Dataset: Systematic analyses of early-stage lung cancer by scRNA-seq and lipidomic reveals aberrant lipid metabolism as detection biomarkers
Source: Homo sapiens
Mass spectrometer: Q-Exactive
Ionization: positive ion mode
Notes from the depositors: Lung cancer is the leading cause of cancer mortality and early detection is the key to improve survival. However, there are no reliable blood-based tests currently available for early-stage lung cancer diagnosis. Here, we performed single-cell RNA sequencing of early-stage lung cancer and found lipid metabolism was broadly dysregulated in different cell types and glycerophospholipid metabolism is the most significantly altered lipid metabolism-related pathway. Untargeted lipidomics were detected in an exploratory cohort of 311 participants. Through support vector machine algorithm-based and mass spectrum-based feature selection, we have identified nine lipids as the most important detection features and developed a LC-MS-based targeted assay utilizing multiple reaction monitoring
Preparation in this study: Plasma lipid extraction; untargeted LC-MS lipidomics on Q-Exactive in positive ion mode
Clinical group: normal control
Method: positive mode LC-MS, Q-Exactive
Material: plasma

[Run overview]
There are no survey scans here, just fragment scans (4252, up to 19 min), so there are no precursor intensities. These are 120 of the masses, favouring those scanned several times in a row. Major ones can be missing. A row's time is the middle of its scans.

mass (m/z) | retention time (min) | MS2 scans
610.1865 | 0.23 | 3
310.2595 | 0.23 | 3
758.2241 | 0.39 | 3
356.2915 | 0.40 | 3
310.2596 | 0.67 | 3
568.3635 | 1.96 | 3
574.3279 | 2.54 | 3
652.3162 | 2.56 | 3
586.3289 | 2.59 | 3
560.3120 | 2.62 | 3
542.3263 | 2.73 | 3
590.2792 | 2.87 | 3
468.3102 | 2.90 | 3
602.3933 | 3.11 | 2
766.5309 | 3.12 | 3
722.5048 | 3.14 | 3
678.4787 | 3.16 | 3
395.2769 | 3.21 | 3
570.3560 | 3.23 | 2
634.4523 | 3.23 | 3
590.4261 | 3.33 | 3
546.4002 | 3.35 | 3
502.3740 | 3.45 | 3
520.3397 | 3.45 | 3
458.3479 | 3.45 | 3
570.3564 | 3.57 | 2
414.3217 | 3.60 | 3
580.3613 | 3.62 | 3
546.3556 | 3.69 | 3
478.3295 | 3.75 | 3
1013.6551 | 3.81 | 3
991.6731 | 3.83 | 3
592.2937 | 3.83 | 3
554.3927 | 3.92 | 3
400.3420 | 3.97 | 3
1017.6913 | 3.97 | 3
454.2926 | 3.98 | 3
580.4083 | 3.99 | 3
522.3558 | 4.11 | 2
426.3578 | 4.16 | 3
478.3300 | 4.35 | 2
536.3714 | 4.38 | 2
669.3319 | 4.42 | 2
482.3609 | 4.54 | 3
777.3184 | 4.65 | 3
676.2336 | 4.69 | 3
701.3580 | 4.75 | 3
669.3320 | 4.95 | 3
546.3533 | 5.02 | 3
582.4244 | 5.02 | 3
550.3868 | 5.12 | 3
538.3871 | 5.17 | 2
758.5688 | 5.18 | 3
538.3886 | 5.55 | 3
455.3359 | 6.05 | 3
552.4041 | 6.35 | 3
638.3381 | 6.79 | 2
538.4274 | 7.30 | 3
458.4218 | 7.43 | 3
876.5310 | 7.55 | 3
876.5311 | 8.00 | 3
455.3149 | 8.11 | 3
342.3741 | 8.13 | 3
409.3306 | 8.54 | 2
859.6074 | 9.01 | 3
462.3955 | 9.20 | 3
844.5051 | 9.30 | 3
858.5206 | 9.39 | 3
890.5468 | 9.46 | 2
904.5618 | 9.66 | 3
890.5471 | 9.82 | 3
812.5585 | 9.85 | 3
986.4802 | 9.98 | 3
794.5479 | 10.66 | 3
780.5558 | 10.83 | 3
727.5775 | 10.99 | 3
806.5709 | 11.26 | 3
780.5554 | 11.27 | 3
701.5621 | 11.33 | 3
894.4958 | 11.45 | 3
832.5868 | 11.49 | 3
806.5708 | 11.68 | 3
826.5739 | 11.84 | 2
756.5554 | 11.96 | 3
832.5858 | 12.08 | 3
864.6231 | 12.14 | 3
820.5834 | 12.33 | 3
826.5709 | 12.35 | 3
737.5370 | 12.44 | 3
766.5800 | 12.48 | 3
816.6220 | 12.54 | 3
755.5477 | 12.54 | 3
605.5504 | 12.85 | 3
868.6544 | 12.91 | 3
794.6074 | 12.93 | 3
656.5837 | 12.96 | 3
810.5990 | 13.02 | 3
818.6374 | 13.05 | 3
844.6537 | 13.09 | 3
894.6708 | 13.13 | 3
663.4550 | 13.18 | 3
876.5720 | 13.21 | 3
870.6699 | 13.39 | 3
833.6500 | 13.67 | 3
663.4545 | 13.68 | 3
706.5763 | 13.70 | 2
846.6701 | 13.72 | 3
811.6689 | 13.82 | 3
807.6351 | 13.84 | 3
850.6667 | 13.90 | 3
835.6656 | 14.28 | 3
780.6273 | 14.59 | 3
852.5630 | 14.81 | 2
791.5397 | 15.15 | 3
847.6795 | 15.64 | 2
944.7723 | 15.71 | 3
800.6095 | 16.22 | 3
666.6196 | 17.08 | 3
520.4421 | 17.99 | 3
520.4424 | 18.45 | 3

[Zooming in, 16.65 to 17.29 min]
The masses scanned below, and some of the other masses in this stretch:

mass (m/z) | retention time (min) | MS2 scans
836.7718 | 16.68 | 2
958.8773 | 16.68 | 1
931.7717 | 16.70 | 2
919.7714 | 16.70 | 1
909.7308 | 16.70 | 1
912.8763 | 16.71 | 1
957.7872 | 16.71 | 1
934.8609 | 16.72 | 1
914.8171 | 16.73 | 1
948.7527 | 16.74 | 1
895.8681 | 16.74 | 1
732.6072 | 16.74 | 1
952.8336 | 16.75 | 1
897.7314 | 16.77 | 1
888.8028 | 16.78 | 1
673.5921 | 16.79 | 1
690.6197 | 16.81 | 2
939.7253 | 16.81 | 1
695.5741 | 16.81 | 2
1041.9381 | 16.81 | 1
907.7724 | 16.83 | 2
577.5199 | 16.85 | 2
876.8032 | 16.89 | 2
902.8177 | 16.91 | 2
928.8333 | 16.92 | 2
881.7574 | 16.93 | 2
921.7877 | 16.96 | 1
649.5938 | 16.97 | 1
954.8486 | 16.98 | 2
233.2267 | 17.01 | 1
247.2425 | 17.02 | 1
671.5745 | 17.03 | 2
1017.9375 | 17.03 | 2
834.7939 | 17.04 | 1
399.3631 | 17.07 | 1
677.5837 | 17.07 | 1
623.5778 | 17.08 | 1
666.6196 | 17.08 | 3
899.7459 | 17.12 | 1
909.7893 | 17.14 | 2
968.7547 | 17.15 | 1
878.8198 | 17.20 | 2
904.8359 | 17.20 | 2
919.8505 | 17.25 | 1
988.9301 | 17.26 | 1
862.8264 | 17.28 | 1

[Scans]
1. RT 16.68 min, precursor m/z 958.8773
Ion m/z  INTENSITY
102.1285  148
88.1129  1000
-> Best ion formula, uncertain: C61H116NO6+. This scan alone may not settle the call.

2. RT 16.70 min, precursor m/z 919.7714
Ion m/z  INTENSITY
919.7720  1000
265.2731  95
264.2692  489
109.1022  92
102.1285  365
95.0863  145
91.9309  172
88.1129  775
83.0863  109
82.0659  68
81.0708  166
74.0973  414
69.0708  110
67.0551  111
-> Composition C58H104NaO6+; not identified further. This ion alone may not settle the call. Some main peaks are unassigned, so the spectrum may be mixed.

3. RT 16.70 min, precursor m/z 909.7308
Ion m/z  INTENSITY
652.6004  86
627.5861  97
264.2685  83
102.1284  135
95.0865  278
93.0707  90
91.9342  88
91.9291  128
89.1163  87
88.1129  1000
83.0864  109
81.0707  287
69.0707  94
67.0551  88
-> Composition C56H102KO6+; not identified further. This ion alone may not settle the call.

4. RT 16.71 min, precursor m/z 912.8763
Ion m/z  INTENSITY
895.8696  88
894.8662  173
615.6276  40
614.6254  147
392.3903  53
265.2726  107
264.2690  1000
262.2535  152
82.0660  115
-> Best ion formula, uncertain: C60H114NO4+.
Peak formulas, by exact mass: 894.8662: C60H112NO3+ loss of H2O; 614.6254: C42H80NO+; 392.3903: C26H50NO+; 264.2690: C18H34N+; 262.2535: C18H32N+; 82.0660: C5H8N+

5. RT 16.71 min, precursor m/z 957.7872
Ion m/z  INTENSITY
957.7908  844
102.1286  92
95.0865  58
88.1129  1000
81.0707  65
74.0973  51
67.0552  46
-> Composition C61H106NaO6+; not identified further. This ion alone may not settle the call. Some main peaks are unassigned, so the spectrum may be mixed.

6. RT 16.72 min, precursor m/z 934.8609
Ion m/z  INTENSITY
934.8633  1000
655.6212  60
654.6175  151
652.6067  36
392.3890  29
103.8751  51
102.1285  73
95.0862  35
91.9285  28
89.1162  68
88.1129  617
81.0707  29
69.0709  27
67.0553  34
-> Low-mass fragments fit 102.1285 C6H16N+, 95.0862 C7H11+, 88.1129 C5H14N+, 67.0553 C5H7+.

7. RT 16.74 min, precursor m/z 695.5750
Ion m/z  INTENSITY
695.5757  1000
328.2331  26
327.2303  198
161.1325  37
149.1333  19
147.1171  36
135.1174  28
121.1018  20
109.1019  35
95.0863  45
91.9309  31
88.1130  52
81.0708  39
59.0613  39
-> A weak lead: CE 20:4, C47H76O2, [M+Na]+.
Peak formulas, by exact mass: 695.5757: C47H76NaO2+ (precursor); 327.2303: C20H32NaO2+; 149.1333: C11H17+; 147.1171: C11H15+; 135.1174: C10H15+; 121.1018: C9H13+; 109.1019: C8H13+; 95.0863: C7H11+; 81.0708: C6H9+

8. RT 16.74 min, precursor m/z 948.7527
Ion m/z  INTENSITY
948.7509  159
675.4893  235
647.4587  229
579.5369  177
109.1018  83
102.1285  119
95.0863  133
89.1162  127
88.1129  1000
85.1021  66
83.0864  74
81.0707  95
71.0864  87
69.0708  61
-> Low-mass fragments fit 109.1018 C8H13+, 102.1285 C6H16N+, 95.0863 C7H11+, 88.1129 C5H14N+, 85.1021 C6H13+, 83.0864 C6H11+, 81.0707 C6H9+, 71.0864 C5H11+, 69.0708 C5H9+.

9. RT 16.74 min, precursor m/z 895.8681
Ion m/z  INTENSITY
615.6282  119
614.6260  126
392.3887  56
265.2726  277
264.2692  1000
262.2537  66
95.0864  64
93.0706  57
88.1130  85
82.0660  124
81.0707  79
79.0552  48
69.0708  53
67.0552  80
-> Low-mass fragments fit 95.0864 C7H11+, 93.0706 C7H9+, 88.1130 C5H14N+, 82.0660 C5H8N+, 81.0707 C6H9+, 69.0708 C5H9+, 67.0552 C5H7+.

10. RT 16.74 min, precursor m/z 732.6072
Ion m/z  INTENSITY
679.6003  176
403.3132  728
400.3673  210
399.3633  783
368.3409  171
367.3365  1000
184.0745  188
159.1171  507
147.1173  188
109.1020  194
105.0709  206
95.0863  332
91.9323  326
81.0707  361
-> Low-mass fragments fit 109.1020 C8H13+, 105.0709 C8H9+, 95.0863 C7H11+, 81.0707 C6H9+.

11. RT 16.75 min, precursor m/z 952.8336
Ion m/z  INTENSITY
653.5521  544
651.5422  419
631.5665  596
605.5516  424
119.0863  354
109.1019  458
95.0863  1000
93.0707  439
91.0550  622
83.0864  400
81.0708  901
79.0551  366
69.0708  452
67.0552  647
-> [M+NH4]+ of TG 58:6, C61H106O6 (rule-based lipid annotation).
Peak formulas, by exact mass: 653.5521: C43H73O4+; 651.5422: C43H71O4+; 631.5665: C41H75O4+; 605.5516: C39H73O4+; 119.0863: C9H11+; 109.1019: C8H13+; 95.0863: C7H11+; 93.0707: C7H9+; 91.0550: C7H7+; 83.0864: C6H11+; 81.0708: C6H9+; 79.0551: C6H7+; 69.0708: C5H9+; 67.0552: C5H7+

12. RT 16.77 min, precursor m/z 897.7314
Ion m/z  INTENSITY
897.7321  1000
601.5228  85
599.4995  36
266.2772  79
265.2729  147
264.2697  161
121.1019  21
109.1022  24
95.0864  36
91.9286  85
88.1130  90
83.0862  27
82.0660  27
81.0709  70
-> Composition C55H102KO6+; not identified further. This ion alone may not settle the call.

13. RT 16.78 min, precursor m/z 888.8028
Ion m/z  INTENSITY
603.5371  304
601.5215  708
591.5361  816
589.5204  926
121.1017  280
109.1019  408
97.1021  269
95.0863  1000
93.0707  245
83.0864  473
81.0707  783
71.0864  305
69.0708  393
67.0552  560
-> [M+NH4]+ of TG 53:3, C56H102O6 (rule-based lipid annotation).
Peak formulas, by exact mass: 603.5371: C39H71O4+; 601.5215: C39H69O4+; 591.5361: C38H71O4+; 589.5204: C38H69O4+; 121.1017: C9H13+; 109.1019: C8H13+; 97.1021: C7H13+; 95.0863: C7H11+; 93.0707: C7H9+; 83.0864: C6H11+; 81.0707: C6H9+; 71.0864: C5H11+; 69.0708: C5H9+; 67.0552: C5H7+

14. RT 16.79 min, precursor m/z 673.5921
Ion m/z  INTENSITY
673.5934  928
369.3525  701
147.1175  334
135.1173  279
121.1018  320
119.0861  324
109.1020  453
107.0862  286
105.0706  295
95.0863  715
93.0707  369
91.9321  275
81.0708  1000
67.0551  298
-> Comes out with scan 7, and the two masses fit one molecule, C47H76O2, as [M+Na]+ there and [M+H]+ here. Likely the lipid CE 20:4 (C47H76O2, [M+H]+).
Peak formulas, by exact mass: 673.5934: C47H77O2+ (precursor); 369.3525: C27H45+; 147.1175: C11H15+; 135.1173: C10H15+; 121.1018: C9H13+; 119.0861: C9H11+; 109.1020: C8H13+; 107.0862: C8H11+; 105.0706: C8H9+; 95.0863: C7H11+; 93.0707: C7H9+; 81.0708: C6H9+; 67.0551: C5H7+

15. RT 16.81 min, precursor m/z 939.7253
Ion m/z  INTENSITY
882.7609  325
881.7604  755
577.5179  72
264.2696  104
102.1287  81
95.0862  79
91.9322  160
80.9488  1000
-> Low-mass fragments fit 102.1287 C6H16N+, 95.0862 C7H11+.

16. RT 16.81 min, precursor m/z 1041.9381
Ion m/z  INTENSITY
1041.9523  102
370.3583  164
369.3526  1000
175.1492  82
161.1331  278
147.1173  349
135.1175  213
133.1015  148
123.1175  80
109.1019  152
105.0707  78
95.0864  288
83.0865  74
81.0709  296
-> Low-mass fragments fit 135.1175 C10H15+, 123.1175 C9H15+, 109.1019 C8H13+, 105.0707 C8H9+, 95.0864 C7H11+, 83.0865 C6H11+, 81.0709 C6H9+.

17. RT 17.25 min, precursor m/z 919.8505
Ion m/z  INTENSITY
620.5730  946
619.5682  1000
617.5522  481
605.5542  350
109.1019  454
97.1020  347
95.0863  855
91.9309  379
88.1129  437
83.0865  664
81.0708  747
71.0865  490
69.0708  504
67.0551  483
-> Best ion formula, uncertain: C57H111N2O6+. This ion alone may not settle the call.
Peak formulas, by exact mass: 109.1019: C8H13+; 97.1020: C7H13+; 95.0863: C7H11+; 88.1129: C5H14N+; 83.0865: C6H11+; 81.0708: C6H9+; 71.0865: C5H11+; 69.0708: C5H9+; 67.0551: C5H7+

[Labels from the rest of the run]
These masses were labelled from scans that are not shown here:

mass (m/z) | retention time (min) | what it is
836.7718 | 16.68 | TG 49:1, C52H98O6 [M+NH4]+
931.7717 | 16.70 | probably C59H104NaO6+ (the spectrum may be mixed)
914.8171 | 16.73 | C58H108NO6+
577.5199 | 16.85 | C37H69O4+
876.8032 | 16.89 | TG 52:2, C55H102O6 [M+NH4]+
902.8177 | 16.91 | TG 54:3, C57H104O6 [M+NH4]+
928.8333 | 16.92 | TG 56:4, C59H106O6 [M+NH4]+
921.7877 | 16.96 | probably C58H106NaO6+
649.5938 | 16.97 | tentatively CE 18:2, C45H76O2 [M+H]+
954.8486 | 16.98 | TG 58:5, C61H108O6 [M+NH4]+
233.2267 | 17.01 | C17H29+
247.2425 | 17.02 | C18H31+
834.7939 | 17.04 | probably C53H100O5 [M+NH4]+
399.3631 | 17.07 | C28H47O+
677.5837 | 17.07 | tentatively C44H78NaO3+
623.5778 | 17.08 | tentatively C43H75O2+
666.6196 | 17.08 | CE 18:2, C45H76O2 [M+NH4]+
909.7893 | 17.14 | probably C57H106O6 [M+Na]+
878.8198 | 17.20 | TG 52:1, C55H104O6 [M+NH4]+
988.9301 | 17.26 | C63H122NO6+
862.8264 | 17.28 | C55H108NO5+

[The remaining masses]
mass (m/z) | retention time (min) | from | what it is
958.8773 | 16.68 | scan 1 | tentatively C61H116NO6+
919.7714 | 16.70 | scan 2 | probably C58H104NaO6+ (the spectrum may be mixed)
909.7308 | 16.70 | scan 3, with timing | probably [M+K]+ of the molecule that gives 888.8028 (TG 53:3)
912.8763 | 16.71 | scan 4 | tentatively C60H114NO4+
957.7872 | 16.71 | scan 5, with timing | probably [M+Na]+ of the molecule that gives 952.8336 (TG 58:6)
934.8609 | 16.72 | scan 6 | not assigned
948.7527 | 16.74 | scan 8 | not assigned
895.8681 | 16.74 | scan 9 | not assigned
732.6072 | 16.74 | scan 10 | not assigned
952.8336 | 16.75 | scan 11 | TG 58:6, C61H106O6 [M+NH4]+
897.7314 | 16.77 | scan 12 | probably C55H102KO6+
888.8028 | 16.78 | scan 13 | TG 53:3, C56H102O6 [M+NH4]+
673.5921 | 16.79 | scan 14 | likely CE 20:4, C47H76O2 [M+H]+
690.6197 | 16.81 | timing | probably [M+NH4]+ of the molecule that gives 673.5921 (likely CE 20:4)
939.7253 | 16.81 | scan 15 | not assigned
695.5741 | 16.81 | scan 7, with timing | probably [M+Na]+ of the molecule that gives 673.5921 (likely CE 20:4)
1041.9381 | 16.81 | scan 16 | not assigned
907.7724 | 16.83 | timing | probably [M+Na]+ of the molecule that gives 902.8177 (TG 54:3)
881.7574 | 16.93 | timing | probably [M+Na]+ of the molecule that gives 876.8032 (TG 52:2)
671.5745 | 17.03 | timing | probably [M+Na]+ of the molecule that gives 666.6196 (CE 18:2)
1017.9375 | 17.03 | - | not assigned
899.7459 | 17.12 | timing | probably [M+K]+ of the molecule that gives 878.8198 (TG 52:1)
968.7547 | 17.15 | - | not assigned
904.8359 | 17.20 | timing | probably [M+NH4]+ of the molecule that gives 909.7893 (C57H106O6)
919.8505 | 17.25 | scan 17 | tentatively C57H111N2O6+

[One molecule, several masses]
- At 16.75 min, 2 masses probably come from one molecule, TG 58:6 (C61H106O6): 952.8336 [M+NH4]+ and 957.7872 [M+Na]+.
- At 16.78 min, 2 masses probably come from one molecule, TG 53:3 (C56H102O6): 888.8028 [M+NH4]+ and 909.7308 [M+K]+.
- At 16.79 min, 3 masses probably come from one molecule, likely CE 20:4 (C47H76O2): 673.5921 [M+H]+, 695.5741 [M+Na]+ and 690.6197 [M+NH4]+.
- At 16.89 min, 2 masses probably come from one molecule, TG 52:2 (C55H102O6): 876.8032 [M+NH4]+ and 881.7574 [M+Na]+.
- At 16.91 min, 2 masses probably come from one molecule, TG 54:3 (C57H104O6): 902.8177 [M+NH4]+ and 907.7724 [M+Na]+.
- At 17.08 min, 2 masses probably come from one molecule, CE 18:2 (C45H76O2): 666.6196 [M+NH4]+ and 671.5745 [M+Na]+.
- At 17.14 min, 2 masses probably come from one molecule, C57H106O6: 909.7893 [M+Na]+ and 904.8359 [M+NH4]+.
- At 17.20 min, 2 masses probably come from one molecule, TG 52:1 (C55H104O6): 878.8198 [M+NH4]+ and 899.7459 [M+K]+.